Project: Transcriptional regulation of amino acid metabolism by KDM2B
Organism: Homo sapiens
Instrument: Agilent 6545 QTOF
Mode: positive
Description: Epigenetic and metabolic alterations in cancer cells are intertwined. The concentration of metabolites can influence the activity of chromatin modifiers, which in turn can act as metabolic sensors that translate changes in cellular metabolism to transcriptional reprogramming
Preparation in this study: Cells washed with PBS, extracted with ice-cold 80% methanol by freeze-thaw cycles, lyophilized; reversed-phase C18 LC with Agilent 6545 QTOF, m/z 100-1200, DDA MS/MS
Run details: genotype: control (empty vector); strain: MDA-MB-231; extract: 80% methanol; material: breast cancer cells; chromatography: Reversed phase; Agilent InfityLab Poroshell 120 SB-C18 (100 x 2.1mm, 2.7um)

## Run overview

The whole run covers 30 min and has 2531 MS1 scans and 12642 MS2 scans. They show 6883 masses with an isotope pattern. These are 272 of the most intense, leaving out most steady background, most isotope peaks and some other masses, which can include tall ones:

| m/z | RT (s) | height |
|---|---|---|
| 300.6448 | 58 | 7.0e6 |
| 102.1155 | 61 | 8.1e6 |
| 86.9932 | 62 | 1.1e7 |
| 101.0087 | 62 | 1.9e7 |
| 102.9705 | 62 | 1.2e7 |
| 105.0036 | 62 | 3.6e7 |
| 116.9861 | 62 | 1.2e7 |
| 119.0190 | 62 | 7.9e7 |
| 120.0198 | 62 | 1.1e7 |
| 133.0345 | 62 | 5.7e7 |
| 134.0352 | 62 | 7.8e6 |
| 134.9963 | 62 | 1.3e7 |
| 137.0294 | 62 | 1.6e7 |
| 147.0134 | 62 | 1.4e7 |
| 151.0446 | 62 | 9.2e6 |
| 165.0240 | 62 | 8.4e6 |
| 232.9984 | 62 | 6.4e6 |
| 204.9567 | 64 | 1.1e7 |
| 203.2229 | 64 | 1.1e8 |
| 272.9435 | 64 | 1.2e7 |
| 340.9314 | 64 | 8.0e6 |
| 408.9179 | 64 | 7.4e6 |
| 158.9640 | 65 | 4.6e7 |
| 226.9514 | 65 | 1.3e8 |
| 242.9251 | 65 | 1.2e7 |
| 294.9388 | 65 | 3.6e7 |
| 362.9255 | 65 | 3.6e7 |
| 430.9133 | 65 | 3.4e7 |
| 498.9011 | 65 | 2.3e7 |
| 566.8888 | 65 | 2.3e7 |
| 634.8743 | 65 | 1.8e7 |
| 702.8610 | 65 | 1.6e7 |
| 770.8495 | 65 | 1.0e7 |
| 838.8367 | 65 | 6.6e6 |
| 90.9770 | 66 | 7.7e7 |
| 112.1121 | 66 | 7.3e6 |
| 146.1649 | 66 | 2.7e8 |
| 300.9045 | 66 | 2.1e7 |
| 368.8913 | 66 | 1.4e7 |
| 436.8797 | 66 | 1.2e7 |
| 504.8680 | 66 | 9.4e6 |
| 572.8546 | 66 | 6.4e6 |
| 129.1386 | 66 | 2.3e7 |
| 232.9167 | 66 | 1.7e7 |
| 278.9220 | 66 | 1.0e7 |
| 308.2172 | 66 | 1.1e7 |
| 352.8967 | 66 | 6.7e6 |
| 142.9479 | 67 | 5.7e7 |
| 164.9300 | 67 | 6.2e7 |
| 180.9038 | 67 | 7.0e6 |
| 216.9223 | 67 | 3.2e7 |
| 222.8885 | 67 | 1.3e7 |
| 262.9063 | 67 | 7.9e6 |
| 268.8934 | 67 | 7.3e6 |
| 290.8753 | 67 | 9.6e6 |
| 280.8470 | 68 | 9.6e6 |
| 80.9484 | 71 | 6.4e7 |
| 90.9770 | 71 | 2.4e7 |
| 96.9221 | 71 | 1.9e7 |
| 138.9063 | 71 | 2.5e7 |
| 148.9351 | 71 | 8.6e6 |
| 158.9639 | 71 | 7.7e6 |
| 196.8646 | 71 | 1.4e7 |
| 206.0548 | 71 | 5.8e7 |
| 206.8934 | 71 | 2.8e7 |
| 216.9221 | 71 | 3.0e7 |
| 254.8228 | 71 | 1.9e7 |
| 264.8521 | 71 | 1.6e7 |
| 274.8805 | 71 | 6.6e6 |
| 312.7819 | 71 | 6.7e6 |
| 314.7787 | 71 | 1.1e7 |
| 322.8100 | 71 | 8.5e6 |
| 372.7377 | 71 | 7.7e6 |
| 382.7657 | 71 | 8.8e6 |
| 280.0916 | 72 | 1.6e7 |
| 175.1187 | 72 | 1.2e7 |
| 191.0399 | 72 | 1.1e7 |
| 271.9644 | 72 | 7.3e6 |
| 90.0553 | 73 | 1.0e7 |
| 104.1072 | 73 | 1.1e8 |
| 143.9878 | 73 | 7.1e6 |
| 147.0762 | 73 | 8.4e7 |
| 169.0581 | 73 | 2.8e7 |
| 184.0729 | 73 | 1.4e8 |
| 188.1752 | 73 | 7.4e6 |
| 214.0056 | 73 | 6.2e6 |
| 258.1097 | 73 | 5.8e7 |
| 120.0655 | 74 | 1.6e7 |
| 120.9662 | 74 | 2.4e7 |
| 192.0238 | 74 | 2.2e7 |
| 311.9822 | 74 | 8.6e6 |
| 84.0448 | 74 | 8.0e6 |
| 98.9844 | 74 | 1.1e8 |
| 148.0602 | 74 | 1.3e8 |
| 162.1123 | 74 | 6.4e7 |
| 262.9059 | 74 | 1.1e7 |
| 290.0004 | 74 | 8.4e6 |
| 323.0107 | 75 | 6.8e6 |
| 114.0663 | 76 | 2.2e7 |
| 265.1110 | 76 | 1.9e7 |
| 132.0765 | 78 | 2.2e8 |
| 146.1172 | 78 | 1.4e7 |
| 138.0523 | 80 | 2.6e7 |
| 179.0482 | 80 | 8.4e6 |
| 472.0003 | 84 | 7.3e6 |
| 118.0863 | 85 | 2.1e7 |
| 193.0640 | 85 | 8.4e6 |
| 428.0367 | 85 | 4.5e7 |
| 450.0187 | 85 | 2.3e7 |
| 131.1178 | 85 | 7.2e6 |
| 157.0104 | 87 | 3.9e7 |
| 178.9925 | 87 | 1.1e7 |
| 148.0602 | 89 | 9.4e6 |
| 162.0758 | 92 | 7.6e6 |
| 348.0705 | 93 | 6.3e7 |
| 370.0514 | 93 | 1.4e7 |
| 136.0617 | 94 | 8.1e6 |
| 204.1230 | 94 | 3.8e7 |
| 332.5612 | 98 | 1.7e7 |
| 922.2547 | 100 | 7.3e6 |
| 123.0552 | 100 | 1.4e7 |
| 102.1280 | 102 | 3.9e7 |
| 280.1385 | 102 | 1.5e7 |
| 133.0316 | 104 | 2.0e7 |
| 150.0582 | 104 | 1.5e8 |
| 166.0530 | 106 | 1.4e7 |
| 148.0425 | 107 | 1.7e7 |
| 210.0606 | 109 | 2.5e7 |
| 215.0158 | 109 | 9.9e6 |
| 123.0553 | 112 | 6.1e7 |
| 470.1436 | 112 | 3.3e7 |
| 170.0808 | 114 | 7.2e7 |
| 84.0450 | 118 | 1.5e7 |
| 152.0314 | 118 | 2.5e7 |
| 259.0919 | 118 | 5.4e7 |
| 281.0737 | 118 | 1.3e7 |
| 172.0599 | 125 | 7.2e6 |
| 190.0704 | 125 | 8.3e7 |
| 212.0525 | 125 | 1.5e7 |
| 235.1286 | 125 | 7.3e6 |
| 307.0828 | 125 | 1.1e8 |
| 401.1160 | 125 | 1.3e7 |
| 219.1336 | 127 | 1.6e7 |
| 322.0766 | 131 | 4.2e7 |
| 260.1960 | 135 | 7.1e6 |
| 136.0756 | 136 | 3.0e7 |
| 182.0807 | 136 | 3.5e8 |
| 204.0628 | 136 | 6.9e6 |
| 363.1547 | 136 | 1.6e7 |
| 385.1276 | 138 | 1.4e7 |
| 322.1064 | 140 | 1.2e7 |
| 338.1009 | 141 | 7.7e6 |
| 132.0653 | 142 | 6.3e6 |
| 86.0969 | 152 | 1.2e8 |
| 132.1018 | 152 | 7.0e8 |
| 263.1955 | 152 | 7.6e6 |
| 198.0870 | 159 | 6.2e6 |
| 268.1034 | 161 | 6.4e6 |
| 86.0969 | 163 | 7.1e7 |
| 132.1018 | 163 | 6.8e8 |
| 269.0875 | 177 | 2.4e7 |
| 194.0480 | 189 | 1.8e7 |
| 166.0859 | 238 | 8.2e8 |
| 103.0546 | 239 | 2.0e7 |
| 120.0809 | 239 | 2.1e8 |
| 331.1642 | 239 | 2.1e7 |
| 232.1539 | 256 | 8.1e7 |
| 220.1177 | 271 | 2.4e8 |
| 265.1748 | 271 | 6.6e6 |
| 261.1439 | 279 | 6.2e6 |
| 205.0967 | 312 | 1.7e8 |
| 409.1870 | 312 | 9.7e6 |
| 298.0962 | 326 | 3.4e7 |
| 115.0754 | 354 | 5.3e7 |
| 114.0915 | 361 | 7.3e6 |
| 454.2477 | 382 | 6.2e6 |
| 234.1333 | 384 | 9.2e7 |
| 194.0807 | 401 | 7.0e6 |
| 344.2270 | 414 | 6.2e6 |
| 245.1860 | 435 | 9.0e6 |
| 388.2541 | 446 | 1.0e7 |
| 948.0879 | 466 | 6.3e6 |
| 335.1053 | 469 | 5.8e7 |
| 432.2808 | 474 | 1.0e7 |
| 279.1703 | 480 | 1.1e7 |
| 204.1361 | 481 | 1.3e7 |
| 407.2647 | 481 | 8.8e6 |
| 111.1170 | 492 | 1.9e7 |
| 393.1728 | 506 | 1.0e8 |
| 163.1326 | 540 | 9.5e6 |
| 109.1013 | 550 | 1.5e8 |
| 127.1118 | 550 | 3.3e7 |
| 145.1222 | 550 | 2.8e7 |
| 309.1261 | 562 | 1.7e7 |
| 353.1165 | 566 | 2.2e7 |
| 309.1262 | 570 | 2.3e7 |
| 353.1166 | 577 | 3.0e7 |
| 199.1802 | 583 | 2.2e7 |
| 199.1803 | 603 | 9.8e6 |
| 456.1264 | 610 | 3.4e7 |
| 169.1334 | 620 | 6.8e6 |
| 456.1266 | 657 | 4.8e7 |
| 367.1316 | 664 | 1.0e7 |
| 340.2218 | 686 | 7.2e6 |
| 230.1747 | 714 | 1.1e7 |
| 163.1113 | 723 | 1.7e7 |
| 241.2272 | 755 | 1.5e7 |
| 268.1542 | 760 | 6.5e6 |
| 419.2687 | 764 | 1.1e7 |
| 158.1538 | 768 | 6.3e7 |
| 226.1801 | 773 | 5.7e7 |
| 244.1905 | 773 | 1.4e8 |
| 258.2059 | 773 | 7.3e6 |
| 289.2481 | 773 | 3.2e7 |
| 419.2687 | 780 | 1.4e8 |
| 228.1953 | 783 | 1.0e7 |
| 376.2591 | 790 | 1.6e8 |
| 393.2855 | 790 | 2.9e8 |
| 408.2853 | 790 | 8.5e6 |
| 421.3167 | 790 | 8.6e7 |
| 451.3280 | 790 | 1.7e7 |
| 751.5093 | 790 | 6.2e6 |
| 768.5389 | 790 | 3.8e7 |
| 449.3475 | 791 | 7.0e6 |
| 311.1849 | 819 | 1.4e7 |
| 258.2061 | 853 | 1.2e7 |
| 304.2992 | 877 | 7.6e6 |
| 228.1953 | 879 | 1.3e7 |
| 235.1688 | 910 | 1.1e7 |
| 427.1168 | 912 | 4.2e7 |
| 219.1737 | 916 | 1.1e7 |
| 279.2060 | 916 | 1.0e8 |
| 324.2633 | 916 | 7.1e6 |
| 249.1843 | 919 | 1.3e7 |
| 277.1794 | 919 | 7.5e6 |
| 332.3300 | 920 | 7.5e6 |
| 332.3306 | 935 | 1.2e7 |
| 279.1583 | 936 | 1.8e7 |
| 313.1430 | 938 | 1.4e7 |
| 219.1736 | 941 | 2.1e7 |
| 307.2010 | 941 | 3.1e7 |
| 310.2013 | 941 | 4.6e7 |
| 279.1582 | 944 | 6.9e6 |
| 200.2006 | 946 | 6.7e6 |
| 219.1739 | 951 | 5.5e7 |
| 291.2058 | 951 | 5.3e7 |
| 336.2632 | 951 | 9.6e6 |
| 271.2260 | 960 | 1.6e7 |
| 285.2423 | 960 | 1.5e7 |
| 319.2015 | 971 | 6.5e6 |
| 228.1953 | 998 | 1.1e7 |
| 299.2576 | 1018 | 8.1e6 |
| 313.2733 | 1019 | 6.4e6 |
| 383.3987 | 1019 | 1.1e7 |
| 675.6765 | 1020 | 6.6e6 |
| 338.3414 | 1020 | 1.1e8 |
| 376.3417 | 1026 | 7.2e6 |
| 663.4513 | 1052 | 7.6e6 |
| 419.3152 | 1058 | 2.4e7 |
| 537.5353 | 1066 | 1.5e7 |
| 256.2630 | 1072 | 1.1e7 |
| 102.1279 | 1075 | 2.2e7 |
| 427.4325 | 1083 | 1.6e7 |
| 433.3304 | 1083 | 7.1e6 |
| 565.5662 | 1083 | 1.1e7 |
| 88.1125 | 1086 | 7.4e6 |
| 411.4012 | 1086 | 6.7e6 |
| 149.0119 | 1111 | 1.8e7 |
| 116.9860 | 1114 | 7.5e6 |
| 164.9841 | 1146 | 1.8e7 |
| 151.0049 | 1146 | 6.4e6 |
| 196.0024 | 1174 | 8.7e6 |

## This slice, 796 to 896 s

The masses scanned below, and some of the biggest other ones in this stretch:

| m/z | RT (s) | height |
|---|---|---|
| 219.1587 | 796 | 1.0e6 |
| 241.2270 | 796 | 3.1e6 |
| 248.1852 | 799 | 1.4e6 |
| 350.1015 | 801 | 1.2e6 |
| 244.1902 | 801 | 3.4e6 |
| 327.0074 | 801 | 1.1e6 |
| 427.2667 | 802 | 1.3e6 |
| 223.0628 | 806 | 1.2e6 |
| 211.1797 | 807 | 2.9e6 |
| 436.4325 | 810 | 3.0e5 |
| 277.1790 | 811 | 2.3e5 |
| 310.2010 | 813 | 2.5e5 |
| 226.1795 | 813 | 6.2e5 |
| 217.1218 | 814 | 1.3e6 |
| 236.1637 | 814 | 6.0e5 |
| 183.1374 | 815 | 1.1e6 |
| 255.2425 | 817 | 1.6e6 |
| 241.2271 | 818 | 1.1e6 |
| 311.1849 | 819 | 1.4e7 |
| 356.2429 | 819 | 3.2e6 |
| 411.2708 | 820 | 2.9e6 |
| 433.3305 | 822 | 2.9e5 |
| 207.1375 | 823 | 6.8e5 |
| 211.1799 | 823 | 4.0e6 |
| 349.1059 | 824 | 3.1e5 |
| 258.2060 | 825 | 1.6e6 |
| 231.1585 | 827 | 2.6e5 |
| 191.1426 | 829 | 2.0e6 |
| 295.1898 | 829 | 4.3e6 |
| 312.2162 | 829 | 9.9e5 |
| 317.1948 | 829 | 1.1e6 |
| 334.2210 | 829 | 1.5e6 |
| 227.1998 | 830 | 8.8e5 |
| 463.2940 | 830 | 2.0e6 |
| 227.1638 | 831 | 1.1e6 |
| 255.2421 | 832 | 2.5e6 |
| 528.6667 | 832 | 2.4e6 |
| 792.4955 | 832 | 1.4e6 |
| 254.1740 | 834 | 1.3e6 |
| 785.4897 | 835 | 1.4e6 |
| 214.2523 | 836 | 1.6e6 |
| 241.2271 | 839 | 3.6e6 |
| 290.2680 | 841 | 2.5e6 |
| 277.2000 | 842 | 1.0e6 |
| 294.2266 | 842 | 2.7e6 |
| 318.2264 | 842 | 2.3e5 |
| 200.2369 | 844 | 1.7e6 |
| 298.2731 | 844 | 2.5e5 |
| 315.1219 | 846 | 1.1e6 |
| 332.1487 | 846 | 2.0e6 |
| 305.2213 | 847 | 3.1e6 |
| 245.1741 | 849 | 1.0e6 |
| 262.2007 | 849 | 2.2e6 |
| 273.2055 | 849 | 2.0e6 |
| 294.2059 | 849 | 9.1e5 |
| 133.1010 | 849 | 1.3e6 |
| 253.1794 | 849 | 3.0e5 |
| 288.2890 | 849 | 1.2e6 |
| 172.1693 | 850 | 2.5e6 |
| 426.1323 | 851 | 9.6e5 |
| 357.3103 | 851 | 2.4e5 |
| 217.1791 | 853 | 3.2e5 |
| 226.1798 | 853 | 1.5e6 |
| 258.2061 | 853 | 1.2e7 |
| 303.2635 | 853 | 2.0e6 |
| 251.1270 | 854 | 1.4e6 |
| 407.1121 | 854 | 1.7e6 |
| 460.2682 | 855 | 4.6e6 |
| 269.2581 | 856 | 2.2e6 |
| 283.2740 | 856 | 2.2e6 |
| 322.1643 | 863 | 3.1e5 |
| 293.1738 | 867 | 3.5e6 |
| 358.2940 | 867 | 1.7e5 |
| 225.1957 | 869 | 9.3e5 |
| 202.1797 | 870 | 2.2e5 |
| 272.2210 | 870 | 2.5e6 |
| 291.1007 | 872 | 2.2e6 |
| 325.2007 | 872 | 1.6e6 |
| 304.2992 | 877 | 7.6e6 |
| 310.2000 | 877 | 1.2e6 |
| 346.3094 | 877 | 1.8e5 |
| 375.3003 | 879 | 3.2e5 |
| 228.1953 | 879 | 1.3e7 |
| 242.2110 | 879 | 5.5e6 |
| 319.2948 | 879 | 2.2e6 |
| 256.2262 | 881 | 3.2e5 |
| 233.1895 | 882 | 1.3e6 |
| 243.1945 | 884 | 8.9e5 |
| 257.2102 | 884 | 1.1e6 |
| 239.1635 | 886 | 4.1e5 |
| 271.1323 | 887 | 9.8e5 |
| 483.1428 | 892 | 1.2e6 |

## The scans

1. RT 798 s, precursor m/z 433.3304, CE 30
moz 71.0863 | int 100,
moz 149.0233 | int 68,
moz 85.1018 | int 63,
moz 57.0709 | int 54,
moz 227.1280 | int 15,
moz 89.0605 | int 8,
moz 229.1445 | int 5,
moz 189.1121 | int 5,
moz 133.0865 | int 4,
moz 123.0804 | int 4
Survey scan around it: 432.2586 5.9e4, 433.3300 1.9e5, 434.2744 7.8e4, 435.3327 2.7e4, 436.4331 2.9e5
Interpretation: C27H45O4+; most likely C27H44O4 as [M+H]+. No structure assigned.
Candidates for C27H44O4 [M+H]+, with the chance of each: CC(C)CCCCCCCOC(=O)c1ccccc1C(=O)OCCCCCCC(C)C, p=0.14; 2-O-decyl 1-O-nonyl benzene-1,2-dicarboxylate, CCCCCCCCCCOC(=O)c1ccccc1C(=O)OCCCCCCCCC, p=0.09; other, p=0.77
Peak assignments: m/z 229.1445 C12H21O4+; m/z 227.1280 C12H19O4+; m/z 189.1121 C9H17O4+; m/z 149.0233 C8H5O3+; m/z 85.1018 C6H13+; m/z 71.0863 C5H11+; m/z 57.0709 C4H9+

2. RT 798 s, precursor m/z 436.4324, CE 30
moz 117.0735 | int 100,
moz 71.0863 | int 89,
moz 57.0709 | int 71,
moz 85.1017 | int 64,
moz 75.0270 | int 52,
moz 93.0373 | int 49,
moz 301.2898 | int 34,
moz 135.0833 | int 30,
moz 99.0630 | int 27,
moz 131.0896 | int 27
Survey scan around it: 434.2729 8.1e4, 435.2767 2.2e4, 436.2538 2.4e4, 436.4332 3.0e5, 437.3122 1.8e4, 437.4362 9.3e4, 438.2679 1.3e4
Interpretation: Small ions: 85.1017 C6H13+, 71.0863 C5H11+.

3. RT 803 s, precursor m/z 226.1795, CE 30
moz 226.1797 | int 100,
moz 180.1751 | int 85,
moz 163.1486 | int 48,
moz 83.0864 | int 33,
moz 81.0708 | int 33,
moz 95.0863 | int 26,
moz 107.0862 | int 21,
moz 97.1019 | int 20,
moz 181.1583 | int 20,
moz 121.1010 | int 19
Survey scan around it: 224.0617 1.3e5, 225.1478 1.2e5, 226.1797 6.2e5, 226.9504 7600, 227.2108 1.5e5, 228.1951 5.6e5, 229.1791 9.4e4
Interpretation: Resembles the [M+H-H2O]+ spectrum of Brassylic acid (O=C(O)CCCCCCCCCCCC(=O)O, m/z 227.1642); the precursor differs by +HN -O. That gives C13H24NO2+. The scaffold is a hypothesis.
Peak assignments: m/z 226.1797 C13H24NO2+ (precursor); m/z 180.1751 C12H22N+; m/z 163.1486 C12H19+; m/z 121.1010 C9H13+; m/z 107.0862 C8H11+; m/z 97.1019 C7H13+; m/z 95.0863 C7H11+; m/z 83.0864 C6H11+; m/z 81.0708 C6H9+

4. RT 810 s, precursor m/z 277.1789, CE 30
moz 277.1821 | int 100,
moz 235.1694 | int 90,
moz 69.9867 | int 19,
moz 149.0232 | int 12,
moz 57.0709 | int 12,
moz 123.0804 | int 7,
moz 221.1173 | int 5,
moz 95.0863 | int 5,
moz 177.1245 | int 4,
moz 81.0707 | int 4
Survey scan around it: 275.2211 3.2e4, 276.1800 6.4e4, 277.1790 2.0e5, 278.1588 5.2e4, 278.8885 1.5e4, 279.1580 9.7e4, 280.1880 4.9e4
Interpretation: Ion formula C17H25O3+; adduct and structure open.
Candidates for C17H24O3 [M+H]+, with the chance of each: (2,6-ditert-butyl-4-formylphenyl) acetate, CC(=O)Oc1c(C(C)(C)C)cc(C=O)cc1C(C)(C)C, p=0.19; (2,4-ditert-butyl-6-formylphenyl) acetate, CC(=O)Oc1c(C=O)cc(C(C)(C)C)cc1C(C)(C)C, p=0.05; (3,6-ditert-butyl-2-formylphenyl) acetate, CC(=O)Oc1c(C(C)(C)C)ccc(C(C)(C)C)c1C=O, p=0.05; other, p=0.71
Peak assignments: m/z 277.1821 C17H25O3+ (precursor); m/z 235.1694 C15H23O2+; m/z 221.1173 C13H17O3+; m/z 149.0232 C8H5O3+; m/z 123.0804 C8H11O+; m/z 95.0863 C7H11+; m/z 81.0707 C6H9+; m/z 57.0709 C4H9+

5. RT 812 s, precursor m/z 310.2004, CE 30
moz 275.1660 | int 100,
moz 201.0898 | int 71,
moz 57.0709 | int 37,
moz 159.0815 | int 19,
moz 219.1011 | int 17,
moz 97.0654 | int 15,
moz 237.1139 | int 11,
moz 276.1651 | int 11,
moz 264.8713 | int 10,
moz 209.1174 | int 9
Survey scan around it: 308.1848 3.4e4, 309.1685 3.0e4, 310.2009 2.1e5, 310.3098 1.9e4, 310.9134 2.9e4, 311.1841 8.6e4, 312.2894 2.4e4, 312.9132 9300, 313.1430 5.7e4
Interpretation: C17H28NO4+; most likely C17H24O4 as [M+NH4]+. No structure assigned.
Peak assignments: m/z 275.1660 C17H23O3+; m/z 237.1139 C13H17O4+; m/z 209.1174 C12H17O3+; m/z 159.0815 C11H11O+; m/z 97.0654 C6H9O+; m/z 57.0709 C4H9+

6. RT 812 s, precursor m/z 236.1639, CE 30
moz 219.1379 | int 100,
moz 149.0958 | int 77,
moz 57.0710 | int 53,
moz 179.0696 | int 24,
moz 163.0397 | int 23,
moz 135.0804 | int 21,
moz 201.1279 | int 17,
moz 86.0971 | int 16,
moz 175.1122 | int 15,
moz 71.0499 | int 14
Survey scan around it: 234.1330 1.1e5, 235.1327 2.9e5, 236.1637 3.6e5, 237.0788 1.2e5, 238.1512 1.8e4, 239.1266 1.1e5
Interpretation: C14H22NO2+; most likely C14H18O2 as [M+NH4]+. No structure assigned.
Peak assignments: m/z 219.1379 C14H19O2+; m/z 201.1279 C14H17O+; m/z 175.1122 C12H15O+; m/z 149.0958 C10H13O+; m/z 135.0804 C9H11O+; m/z 71.0499 C4H7O+; m/z 57.0710 C4H9+

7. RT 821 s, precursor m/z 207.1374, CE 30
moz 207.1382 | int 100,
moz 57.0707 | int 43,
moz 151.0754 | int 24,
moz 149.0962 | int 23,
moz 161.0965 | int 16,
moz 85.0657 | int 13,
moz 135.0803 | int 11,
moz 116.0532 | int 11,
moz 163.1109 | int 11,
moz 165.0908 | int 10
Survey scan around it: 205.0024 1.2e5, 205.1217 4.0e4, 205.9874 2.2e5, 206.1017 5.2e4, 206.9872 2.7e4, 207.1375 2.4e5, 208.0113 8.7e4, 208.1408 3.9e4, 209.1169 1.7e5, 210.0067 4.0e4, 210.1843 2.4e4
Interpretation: C13H19O2+; most likely C13H18O2 as [M+H]+. No structure assigned.
Peak assignments: m/z 207.1382 C13H19O2+ (precursor); m/z 165.0908 C10H13O2+; m/z 161.0965 C11H13O+; m/z 151.0754 C9H11O2+; m/z 149.0962 C10H13O+; m/z 135.0803 C9H11O+; m/z 85.0657 C5H9O+; m/z 57.0707 C4H9+

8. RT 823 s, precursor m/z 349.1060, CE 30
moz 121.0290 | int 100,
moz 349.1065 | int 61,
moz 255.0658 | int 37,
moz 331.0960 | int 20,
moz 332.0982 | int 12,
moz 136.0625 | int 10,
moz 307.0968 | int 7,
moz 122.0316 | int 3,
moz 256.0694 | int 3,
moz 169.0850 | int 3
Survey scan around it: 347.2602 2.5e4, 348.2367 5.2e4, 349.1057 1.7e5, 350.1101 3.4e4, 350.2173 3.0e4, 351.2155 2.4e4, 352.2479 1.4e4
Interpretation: C21H17O5+; most likely C21H16O5 as [M+H]+. No structure assigned.
Peak assignments: m/z 349.1065 C21H17O5+ (precursor); m/z 307.0968 C19H15O4+; m/z 255.0658 C15H11O4+; m/z 121.0290 C7H5O2+

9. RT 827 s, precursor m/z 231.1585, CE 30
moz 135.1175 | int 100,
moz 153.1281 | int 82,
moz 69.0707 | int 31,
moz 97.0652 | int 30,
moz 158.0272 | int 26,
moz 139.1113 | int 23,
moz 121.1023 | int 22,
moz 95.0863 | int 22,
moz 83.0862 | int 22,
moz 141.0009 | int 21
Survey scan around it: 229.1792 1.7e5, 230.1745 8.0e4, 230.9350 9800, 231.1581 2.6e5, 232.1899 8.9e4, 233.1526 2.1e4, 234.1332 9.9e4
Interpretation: C12H23O4+; most likely C12H22O4 as [M+H]+. No structure assigned.
Candidates for C12H22O4 [M+H]+, with the chance of each: Dodecanedioic acid, O=C(O)CCCCCCCCCCC(=O)O, p=0.28; 11-methoxy-11-oxoundecanoic acid, COC(=O)CCCCCCCCCC(=O)O, p=0.12; other, p=0.60
Peak assignments: m/z 153.1281 C10H17O+; m/z 139.1113 C9H15O+; m/z 135.1175 C10H15+; m/z 121.1023 C9H13+; m/z 97.0652 C6H9O+; m/z 95.0863 C7H11+; m/z 83.0862 C6H11+; m/z 69.0707 C5H9+

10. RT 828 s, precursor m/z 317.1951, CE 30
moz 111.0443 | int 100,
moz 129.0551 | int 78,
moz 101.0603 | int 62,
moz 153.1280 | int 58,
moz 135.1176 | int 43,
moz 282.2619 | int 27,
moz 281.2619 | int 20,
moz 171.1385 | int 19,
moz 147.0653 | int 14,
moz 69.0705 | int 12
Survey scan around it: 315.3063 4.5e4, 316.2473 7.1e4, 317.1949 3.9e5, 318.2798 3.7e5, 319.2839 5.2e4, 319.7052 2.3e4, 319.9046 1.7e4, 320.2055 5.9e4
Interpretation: C16H29O6+; most likely C16H28O6 as [M+H]+. No structure assigned.
Peak assignments: m/z 171.1385 C10H19O2+; m/z 153.1280 C10H17O+; m/z 147.0653 C6H11O4+; m/z 135.1176 C10H15+; m/z 129.0551 C6H9O3+; m/z 111.0443 C6H7O2+; m/z 101.0603 C5H9O2+; m/z 69.0705 C5H9+

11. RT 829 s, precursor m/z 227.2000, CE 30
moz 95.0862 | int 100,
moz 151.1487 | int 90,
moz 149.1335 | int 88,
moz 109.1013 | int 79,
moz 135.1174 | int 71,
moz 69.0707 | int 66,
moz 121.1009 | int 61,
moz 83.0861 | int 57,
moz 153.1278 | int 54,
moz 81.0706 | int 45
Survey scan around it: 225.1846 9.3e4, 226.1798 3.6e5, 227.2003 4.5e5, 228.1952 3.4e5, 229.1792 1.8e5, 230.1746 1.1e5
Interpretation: C14H27O2+; most likely C14H26O2 as [M+H]+. No structure assigned.
Peak assignments: m/z 153.1278 C10H17O+; m/z 151.1487 C11H19+; m/z 149.1335 C11H17+; m/z 121.1009 C9H13+; m/z 109.1013 C8H13+; m/z 95.0862 C7H11+; m/z 83.0861 C6H11+; m/z 81.0706 C6H9+; m/z 69.0707 C5H9+

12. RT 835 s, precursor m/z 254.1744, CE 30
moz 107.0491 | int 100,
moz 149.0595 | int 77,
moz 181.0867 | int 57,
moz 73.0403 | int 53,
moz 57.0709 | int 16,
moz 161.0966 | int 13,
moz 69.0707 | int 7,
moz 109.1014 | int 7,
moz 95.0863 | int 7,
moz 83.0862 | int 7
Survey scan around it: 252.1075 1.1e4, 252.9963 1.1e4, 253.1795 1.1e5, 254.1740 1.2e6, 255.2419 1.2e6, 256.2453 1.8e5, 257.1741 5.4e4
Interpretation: C14H24NO3+; most likely C14H20O3 as [M+NH4]+. No structure assigned.
Candidates for C14H20O3 [M+NH4]+, with the chance of each: methyl 3-[4-[(2-methylpropan-2-yl)oxy]phenyl]propanoate, COC(=O)CCc1ccc(OC(C)(C)C)cc1, p=0.29; other, p=0.71
Peak assignments: m/z 181.0867 C10H13O3+; m/z 161.0966 C11H13O+; m/z 109.1014 C8H13+; m/z 107.0491 C7H7O+; m/z 95.0863 C7H11+; m/z 83.0862 C6H11+; m/z 69.0707 C5H9+; m/z 57.0709 C4H9+

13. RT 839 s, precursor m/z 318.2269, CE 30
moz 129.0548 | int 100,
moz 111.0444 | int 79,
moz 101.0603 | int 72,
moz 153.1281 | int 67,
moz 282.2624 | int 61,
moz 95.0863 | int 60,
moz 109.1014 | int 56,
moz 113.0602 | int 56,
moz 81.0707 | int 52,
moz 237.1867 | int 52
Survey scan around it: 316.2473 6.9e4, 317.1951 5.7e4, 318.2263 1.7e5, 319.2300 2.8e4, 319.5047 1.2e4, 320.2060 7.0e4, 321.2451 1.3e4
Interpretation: Ion formula C16H32NO5+; adduct and structure open.
Peak assignments: m/z 237.1867 C15H25O2+; m/z 153.1281 C10H17O+; m/z 129.0548 C6H9O3+; m/z 113.0602 C6H9O2+; m/z 111.0444 C6H7O2+; m/z 109.1014 C8H13+; m/z 101.0603 C5H9O2+; m/z 95.0863 C7H11+; m/z 81.0707 C6H9+

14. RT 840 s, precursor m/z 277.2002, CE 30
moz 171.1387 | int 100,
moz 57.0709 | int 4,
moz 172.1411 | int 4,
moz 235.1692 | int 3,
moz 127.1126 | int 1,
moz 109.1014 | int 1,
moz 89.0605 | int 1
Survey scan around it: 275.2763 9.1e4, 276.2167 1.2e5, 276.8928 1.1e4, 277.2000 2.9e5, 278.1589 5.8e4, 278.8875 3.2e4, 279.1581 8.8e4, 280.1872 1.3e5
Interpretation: C14H29O5+; most likely C14H28O5 as [M+H]+. No structure assigned.
Candidates for C14H28O5 [M+H]+, with the chance of each: 2-[2-(2-hydroxyethoxy)ethoxy]ethyl octanoate, CCCCCCCC(=O)OCCOCCOCCO, p=0.46; other, p=0.54
Peak assignments: m/z 171.1387 C10H19O2+

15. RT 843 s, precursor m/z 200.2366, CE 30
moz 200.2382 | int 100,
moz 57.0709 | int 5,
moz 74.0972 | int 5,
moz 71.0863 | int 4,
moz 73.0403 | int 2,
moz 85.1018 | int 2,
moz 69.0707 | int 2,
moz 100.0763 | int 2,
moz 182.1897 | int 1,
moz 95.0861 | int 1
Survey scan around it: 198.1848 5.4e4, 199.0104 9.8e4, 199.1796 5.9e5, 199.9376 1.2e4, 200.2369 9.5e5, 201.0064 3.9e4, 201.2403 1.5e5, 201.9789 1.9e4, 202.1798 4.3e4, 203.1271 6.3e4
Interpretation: Ion formula C13H30N+; adduct and structure open.
Peak assignments: m/z 200.2382 C13H30N+ (precursor); m/z 85.1018 C6H13+; m/z 71.0863 C5H11+; m/z 69.0707 C5H9+; m/z 57.0709 C4H9+

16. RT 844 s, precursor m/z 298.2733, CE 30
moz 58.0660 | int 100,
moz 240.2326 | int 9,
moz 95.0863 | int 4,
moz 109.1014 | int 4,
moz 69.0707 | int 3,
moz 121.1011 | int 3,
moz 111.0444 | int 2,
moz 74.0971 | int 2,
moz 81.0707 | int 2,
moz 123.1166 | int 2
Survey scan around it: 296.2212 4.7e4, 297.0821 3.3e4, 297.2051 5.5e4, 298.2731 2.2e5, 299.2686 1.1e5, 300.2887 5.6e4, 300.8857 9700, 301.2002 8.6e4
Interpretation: Ion formula C18H36NO2+; adduct and structure open.
Peak assignments: m/z 240.2326 C15H30NO+; m/z 95.0863 C7H11+; m/z 58.0660 C3H8N+

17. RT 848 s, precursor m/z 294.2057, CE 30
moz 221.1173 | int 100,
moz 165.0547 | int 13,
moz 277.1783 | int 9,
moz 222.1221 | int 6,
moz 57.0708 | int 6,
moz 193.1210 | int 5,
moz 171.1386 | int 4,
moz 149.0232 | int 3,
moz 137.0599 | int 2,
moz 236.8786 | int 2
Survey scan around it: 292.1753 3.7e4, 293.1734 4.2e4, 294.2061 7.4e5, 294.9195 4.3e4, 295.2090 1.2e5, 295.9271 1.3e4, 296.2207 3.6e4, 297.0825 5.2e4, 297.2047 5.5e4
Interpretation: C17H28NO3+; most likely C17H24O3 as [M+NH4]+. No structure assigned.
Peak assignments: m/z 221.1173 C13H17O3+; m/z 171.1386 C10H19O2+; m/z 165.0547 C9H9O3+; m/z 57.0708 C4H9+

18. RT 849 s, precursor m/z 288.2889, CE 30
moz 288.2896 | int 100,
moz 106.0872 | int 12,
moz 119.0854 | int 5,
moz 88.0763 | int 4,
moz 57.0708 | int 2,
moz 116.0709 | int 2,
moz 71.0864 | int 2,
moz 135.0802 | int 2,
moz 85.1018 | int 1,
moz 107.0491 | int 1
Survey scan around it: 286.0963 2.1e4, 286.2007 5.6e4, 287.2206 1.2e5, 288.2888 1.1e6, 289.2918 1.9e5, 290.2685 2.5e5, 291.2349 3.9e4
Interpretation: Ion formula C17H38NO2+; adduct and structure open.
Peak assignments: m/z 288.2896 C17H38NO2+ (precursor); m/z 106.0872 C4H12NO2+; m/z 88.0763 C4H10NO+; m/z 85.1018 C6H13+; m/z 71.0864 C5H11+; m/z 57.0708 C4H9+

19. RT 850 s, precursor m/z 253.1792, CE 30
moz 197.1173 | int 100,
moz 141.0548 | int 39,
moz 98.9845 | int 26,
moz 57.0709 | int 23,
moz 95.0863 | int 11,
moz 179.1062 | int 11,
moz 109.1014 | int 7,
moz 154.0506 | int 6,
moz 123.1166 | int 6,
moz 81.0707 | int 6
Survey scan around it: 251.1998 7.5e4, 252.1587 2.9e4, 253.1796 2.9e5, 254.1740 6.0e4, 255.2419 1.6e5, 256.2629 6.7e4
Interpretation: C15H25O3+; most likely C15H24O3 as [M+H]+. No structure assigned.
Peak assignments: m/z 197.1173 C11H17O3+; m/z 141.0548 C7H9O3+; m/z 123.1166 C9H15+; m/z 109.1014 C8H13+; m/z 95.0863 C7H11+; m/z 81.0707 C6H9+; m/z 57.0709 C4H9+

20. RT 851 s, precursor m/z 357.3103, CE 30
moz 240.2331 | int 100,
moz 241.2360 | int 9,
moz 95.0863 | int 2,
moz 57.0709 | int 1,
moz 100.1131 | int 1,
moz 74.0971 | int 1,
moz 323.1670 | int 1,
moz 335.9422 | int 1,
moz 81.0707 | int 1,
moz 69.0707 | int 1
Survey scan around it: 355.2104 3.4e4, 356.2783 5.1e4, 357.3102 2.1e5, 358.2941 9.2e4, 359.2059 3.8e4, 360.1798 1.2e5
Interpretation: Ion formula C20H41N2O3+; adduct and structure open.
Peak assignments: m/z 240.2331 C15H30NO+

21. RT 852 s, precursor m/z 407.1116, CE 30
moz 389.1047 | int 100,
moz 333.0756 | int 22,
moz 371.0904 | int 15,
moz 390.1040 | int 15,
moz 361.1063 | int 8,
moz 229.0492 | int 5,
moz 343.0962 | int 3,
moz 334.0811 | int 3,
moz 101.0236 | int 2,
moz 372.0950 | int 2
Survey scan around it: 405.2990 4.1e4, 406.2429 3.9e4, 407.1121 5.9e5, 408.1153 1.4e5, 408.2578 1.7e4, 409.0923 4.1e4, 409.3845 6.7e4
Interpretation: C23H19O7+; most likely C23H18O7 as [M+H]+. No structure assigned. Likely class: Benzene and substituted derivatives.
Candidates for C23H18O7 [M+H]+, with the chance of each: O=C(O)CCC(=O)c1ccc(Oc2ccc(Oc3ccc(C(=O)O)cc3)cc2)cc1 (in silico), p=0.19; other, p=0.81
Peak assignments: m/z 389.1047 C23H17O6+

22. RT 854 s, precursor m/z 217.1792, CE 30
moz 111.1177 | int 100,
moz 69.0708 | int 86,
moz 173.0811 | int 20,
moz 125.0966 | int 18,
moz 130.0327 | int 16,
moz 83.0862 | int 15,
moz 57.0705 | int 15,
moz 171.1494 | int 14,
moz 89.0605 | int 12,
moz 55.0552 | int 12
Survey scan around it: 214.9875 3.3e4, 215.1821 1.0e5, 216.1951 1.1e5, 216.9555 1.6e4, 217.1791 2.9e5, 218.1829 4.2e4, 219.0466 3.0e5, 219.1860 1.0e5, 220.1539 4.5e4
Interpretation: C12H25O3+; most likely C12H24O3 as [M+H]+. No structure assigned.
Peak assignments: m/z 111.1177 C8H15+; m/z 83.0862 C6H11+; m/z 69.0708 C5H9+; m/z 57.0705 C4H9+; m/z 55.0552 C4H7+

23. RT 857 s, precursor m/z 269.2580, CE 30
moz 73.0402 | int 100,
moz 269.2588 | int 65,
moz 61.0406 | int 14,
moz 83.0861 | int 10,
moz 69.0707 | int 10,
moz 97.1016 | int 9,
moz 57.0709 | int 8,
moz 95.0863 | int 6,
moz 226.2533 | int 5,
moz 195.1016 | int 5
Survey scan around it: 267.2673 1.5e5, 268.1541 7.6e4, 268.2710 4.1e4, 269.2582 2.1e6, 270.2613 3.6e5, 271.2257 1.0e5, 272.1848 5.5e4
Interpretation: C16H33N2O+; most likely C16H32N2O as [M+H]+. No structure assigned.
Peak assignments: m/z 269.2588 C16H33N2O+ (precursor); m/z 226.2533 C15H32N+; m/z 97.1016 C7H13+; m/z 95.0863 C7H11+; m/z 83.0861 C6H11+; m/z 73.0402 C2H5N2O+; m/z 69.0707 C5H9+; m/z 57.0709 C4H9+

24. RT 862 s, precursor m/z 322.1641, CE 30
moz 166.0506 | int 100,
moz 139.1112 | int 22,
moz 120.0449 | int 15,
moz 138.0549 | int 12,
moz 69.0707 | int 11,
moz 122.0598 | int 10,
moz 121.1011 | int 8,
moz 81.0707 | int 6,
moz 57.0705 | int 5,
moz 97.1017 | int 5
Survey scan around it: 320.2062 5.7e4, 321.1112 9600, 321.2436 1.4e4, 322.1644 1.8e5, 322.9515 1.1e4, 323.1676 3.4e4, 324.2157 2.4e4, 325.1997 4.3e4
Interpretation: Ion formula C17H24NO5+; adduct and structure open.
Peak assignments: m/z 166.0506 C8H8NO3+; m/z 138.0549 C7H8NO2+; m/z 122.0598 C7H8NO+; m/z 121.1011 C9H13+; m/z 120.0449 C7H6NO+; m/z 97.1017 C7H13+; m/z 81.0707 C6H9+; m/z 69.0707 C5H9+; m/z 57.0705 C4H9+

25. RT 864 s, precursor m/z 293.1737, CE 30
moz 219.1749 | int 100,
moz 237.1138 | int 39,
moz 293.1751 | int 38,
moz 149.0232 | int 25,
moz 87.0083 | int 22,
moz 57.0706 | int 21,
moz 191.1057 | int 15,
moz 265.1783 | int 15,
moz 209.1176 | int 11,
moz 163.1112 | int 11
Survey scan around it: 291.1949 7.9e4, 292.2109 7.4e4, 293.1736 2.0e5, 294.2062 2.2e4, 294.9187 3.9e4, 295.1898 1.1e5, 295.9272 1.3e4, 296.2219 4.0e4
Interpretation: C17H25O4+; most likely C17H24O4 as [M+H]+. No structure assigned.
Peak assignments: m/z 293.1751 C17H25O4+ (precursor); m/z 237.1138 C13H17O4+; m/z 219.1749 C15H23O+; m/z 209.1176 C12H17O3+; m/z 149.0232 C8H5O3+; m/z 87.0083 C3H3O3+; m/z 57.0706 C4H9+

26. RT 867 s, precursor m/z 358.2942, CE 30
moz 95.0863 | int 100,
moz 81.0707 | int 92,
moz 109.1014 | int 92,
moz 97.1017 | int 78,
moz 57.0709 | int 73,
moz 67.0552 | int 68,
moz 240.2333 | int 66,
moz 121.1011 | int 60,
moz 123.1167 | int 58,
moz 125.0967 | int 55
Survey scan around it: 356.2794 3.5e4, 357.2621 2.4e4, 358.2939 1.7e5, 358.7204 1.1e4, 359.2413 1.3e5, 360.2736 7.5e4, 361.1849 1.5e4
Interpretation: Ion formula C20H40NO4+; adduct and structure open.
Peak assignments: m/z 240.2333 C15H30NO+; m/z 125.0967 C8H13O+; m/z 123.1167 C9H15+; m/z 121.1011 C9H13+; m/z 109.1014 C8H13+; m/z 97.1017 C7H13+; m/z 95.0863 C7H11+; m/z 81.0707 C6H9+; m/z 67.0552 C5H7+; m/z 57.0709 C4H9+

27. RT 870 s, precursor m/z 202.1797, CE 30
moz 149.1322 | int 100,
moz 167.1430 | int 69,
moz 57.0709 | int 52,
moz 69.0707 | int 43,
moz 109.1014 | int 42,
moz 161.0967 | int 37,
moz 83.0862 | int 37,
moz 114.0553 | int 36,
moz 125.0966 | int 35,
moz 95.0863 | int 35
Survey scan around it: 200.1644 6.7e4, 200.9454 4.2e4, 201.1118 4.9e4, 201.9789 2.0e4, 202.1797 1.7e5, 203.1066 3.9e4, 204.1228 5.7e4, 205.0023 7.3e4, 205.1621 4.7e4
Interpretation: C11H24NO2+; most likely C11H20O2 as [M+NH4]+. No structure assigned.
Candidates for C11H20O2 [M+NH4]+, with the chance of each: CCCCCCC1(C)CCC(=O)O1, p=0.08; gamma-Undecalactone, CCCCCCCC1CCC(=O)O1, p=0.06; 5-Hexyl-4-methyldihydrofuran-2(3H)-one, CCCCCCC1OC(=O)CC1C, p=0.04; other, p=0.82
Peak assignments: m/z 167.1430 C11H19O+; m/z 149.1322 C11H17+; m/z 125.0966 C8H13O+; m/z 109.1014 C8H13+; m/z 95.0863 C7H11+; m/z 83.0862 C6H11+; m/z 69.0707 C5H9+; m/z 57.0709 C4H9+

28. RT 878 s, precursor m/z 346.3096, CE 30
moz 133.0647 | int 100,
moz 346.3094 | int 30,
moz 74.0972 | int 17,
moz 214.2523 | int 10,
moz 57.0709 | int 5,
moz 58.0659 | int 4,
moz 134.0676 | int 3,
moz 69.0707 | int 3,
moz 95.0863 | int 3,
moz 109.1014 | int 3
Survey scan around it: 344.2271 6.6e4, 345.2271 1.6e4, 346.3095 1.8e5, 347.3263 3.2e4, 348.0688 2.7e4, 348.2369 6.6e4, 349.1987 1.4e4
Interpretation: Ion formula C23H40NO+; adduct and structure open.
Peak assignments: m/z 346.3094 C23H40NO+ (precursor); m/z 133.0647 C9H9O+; m/z 74.0972 C4H12N+; m/z 58.0659 C3H8N+; m/z 57.0709 C4H9+

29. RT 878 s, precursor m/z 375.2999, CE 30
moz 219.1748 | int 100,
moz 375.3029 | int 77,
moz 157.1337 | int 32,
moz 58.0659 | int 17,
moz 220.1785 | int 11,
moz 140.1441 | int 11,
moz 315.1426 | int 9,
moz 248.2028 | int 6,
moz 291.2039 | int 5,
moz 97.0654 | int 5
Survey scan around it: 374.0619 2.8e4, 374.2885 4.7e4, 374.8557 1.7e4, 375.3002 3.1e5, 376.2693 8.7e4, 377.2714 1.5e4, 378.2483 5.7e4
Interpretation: Ion formula C23H39N2O2+; adduct and structure open.
Peak assignments: m/z 375.3029 C23H39N2O2+ (precursor); m/z 248.2028 C16H26NO+; m/z 219.1748 C15H23O+; m/z 157.1337 C8H17N2O+; m/z 140.1441 C9H18N+; m/z 97.0654 C6H9O+; m/z 58.0659 C3H8N+

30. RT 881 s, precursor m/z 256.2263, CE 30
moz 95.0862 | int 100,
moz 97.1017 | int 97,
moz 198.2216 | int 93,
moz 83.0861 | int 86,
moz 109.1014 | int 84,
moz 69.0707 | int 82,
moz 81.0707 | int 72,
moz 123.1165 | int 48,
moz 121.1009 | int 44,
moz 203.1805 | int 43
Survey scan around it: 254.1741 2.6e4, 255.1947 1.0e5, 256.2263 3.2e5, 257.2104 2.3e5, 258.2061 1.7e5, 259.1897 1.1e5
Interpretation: Ion formula C15H30NO2+; adduct and structure open.
Peak assignments: m/z 203.1805 C15H23+; m/z 198.2216 C13H28N+; m/z 123.1165 C9H15+; m/z 121.1009 C9H13+; m/z 109.1014 C8H13+; m/z 97.1017 C7H13+; m/z 95.0862 C7H11+; m/z 83.0861 C6H11+; m/z 81.0707 C6H9+; m/z 69.0707 C5H9+

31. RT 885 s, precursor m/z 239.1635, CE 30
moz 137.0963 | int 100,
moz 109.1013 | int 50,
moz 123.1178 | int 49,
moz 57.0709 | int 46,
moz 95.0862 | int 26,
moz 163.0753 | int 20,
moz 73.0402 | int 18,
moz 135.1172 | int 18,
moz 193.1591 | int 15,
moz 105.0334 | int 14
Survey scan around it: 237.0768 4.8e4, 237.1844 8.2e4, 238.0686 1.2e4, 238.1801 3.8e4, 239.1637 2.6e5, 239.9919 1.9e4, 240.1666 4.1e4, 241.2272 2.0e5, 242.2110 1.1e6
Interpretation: C14H23O3+; most likely C14H22O3 as [M+H]+. No structure assigned.
Peak assignments: m/z 193.1591 C13H21O+; m/z 137.0963 C9H13O+; m/z 135.1172 C10H15+; m/z 123.1178 C9H15+; m/z 109.1013 C8H13+; m/z 105.0334 C7H5O+; m/z 95.0862 C7H11+; m/z 57.0709 C4H9+

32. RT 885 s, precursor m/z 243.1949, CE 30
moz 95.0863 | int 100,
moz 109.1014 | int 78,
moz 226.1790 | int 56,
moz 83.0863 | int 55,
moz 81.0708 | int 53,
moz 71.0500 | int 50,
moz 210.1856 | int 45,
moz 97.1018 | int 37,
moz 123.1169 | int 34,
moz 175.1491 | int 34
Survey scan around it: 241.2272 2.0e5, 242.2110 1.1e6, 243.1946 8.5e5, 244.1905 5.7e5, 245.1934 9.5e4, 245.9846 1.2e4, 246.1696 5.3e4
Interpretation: Ion formula C14H27O3+; adduct and structure open.
Peak assignments: m/z 175.1491 C13H19+; m/z 123.1169 C9H15+; m/z 109.1014 C8H13+; m/z 97.1018 C7H13+; m/z 95.0863 C7H11+; m/z 83.0863 C6H11+; m/z 81.0708 C6H9+; m/z 71.0500 C4H7O+

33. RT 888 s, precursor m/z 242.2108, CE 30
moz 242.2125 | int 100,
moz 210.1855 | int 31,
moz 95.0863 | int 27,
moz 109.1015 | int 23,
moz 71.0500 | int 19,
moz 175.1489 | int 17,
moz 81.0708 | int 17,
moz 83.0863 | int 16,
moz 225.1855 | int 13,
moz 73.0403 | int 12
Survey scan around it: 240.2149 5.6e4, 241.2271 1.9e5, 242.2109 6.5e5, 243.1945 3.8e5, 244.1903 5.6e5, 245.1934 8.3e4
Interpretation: Ion formula C14H28NO2+; adduct and structure open.
Peak assignments: m/z 242.2125 C14H28NO2+ (precursor); m/z 225.1855 C14H25O2+; m/z 210.1855 C13H24NO+; m/z 175.1489 C13H19+; m/z 109.1015 C8H13+; m/z 95.0863 C7H11+; m/z 83.0863 C6H11+; m/z 81.0708 C6H9+; m/z 71.0500 C4H7O+

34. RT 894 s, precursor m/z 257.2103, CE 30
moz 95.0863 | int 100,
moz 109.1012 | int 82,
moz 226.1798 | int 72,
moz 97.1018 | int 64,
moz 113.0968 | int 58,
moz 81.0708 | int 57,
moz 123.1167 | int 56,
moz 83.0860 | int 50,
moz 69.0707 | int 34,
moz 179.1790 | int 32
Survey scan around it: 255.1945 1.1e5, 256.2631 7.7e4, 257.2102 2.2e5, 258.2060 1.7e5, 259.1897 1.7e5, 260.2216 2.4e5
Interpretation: C15H29O3+; most likely C15H28O3 as [M+H]+. No structure assigned.
Peak assignments: m/z 123.1167 C9H15+; m/z 113.0968 C7H13O+; m/z 109.1012 C8H13+; m/z 97.1018 C7H13+; m/z 95.0863 C7H11+; m/z 83.0860 C6H11+; m/z 81.0708 C6H9+; m/z 69.0707 C5H9+

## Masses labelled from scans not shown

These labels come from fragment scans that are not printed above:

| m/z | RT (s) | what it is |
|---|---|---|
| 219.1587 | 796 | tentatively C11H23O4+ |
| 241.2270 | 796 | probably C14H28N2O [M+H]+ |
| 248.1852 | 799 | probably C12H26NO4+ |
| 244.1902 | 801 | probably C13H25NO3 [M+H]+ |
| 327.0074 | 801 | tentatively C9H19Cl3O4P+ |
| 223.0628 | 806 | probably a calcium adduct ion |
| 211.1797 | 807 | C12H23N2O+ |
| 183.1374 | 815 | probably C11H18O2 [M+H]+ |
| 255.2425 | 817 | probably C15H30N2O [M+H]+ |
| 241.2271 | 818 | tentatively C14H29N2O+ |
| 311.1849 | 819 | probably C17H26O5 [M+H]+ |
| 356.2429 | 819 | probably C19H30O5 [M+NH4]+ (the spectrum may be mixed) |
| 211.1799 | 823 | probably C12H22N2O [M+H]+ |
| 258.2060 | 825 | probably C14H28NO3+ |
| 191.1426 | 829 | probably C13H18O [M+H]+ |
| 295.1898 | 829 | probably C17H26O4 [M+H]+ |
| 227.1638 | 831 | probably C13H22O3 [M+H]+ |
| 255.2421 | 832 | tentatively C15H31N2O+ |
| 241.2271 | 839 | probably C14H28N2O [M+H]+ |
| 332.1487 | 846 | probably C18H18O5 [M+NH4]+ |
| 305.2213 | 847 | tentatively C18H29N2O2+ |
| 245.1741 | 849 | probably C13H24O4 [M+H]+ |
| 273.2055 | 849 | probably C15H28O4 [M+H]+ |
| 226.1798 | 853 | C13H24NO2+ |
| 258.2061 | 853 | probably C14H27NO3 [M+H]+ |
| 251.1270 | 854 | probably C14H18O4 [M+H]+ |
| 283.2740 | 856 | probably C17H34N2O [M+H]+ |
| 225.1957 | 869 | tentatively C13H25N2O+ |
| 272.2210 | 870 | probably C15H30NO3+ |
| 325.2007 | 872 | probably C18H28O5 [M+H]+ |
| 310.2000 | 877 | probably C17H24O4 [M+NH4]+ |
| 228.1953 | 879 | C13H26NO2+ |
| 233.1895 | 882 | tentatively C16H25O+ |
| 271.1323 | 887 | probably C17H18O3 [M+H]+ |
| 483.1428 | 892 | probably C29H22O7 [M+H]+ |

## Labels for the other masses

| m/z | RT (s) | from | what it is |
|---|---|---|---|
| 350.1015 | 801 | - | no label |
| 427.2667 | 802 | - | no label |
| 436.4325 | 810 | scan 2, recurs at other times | no label (perhaps background, or a peak's tail) |
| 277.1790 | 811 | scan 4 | C17H25O3+ |
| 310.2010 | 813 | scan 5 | probably C17H24O4 [M+NH4]+ |
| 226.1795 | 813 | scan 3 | C13H24NO2+ |
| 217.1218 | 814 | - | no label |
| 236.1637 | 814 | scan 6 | probably C14H18O2 [M+NH4]+ |
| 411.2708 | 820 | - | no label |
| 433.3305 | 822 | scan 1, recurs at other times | probably C27H44O4 [M+H]+ (perhaps background, or a peak's tail) |
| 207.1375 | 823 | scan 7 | probably C13H18O2 [M+H]+ |
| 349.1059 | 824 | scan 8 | probably C21H16O5 [M+H]+ |
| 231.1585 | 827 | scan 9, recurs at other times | probably C12H22O4 [M+H]+ (perhaps background, or a peak's tail) |
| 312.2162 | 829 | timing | probably [M+NH4]+ of the molecule that gives 295.1898 (C17H26O4) |
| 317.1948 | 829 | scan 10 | probably C16H28O6 [M+H]+ |
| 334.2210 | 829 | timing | probably [M+NH4]+ of the molecule that gives 317.1948 (C16H28O6) |
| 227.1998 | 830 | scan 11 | probably C14H26O2 [M+H]+ |
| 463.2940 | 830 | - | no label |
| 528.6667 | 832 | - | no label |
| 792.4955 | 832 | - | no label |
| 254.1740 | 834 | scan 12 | probably C14H20O3 [M+NH4]+ |
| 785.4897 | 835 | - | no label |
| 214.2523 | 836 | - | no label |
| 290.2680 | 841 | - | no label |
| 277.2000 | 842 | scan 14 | probably C14H28O5 [M+H]+ |
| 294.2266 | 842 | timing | probably [M+NH4]+ of the molecule that gives 277.2000 (C14H28O5) |
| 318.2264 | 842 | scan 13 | C16H32NO5+ |
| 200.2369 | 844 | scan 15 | C13H30N+ |
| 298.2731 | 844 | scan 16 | C18H36NO2+ |
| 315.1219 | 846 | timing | probably [M+H]+ of the molecule that gives 332.1487 (C18H18O5) |
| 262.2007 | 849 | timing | probably [M+NH4]+ of the molecule that gives 245.1741 (C13H24O4) |
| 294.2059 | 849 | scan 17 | probably C17H24O3 [M+NH4]+ |
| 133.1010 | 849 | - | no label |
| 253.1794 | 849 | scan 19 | probably C15H24O3 [M+H]+ |
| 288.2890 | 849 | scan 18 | C17H38NO2+ |
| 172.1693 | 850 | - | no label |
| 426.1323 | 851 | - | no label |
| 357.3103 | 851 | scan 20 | C20H41N2O3+ |
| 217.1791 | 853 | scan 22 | probably C12H24O3 [M+H]+ |
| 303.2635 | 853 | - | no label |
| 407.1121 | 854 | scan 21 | probably C23H18O7 [M+H]+ |
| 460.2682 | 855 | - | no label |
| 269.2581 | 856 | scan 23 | probably C16H32N2O [M+H]+ |
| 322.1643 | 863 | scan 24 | C17H24NO5+ |
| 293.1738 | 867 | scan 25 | probably C17H24O4 [M+H]+ |
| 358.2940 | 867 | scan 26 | C20H40NO4+ |
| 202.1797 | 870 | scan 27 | probably C11H20O2 [M+NH4]+ |
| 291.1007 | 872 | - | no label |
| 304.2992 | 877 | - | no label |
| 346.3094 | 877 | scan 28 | C23H40NO+ |
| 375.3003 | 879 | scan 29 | C23H39N2O2+ |
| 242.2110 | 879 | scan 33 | C14H28NO2+ |
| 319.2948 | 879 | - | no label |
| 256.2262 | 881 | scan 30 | C15H30NO2+ |
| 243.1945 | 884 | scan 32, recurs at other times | C14H27O3+ (perhaps background, or a peak's tail) |
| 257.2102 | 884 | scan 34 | probably C15H28O3 [M+H]+ |
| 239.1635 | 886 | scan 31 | probably C14H22O3 [M+H]+ |

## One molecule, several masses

- At 829 s, 2 masses probably come from one molecule, C16H28O6: 317.1948 [M+H]+ and 334.2210 [M+NH4]+.
- At 829 s, 2 masses probably come from one molecule, C17H26O4: 295.1898 [M+H]+ and 312.2162 [M+NH4]+.
- At 842 s, 2 masses probably come from one molecule, C14H28O5: 277.2000 [M+H]+ and 294.2266 [M+NH4]+.
- At 846 s, 2 masses probably come from one molecule, C18H18O5: 332.1487 [M+NH4]+ and 315.1219 [M+H]+.
- At 849 s, 2 masses probably come from one molecule, C13H24O4: 245.1741 [M+H]+ and 262.2007 [M+NH4]+.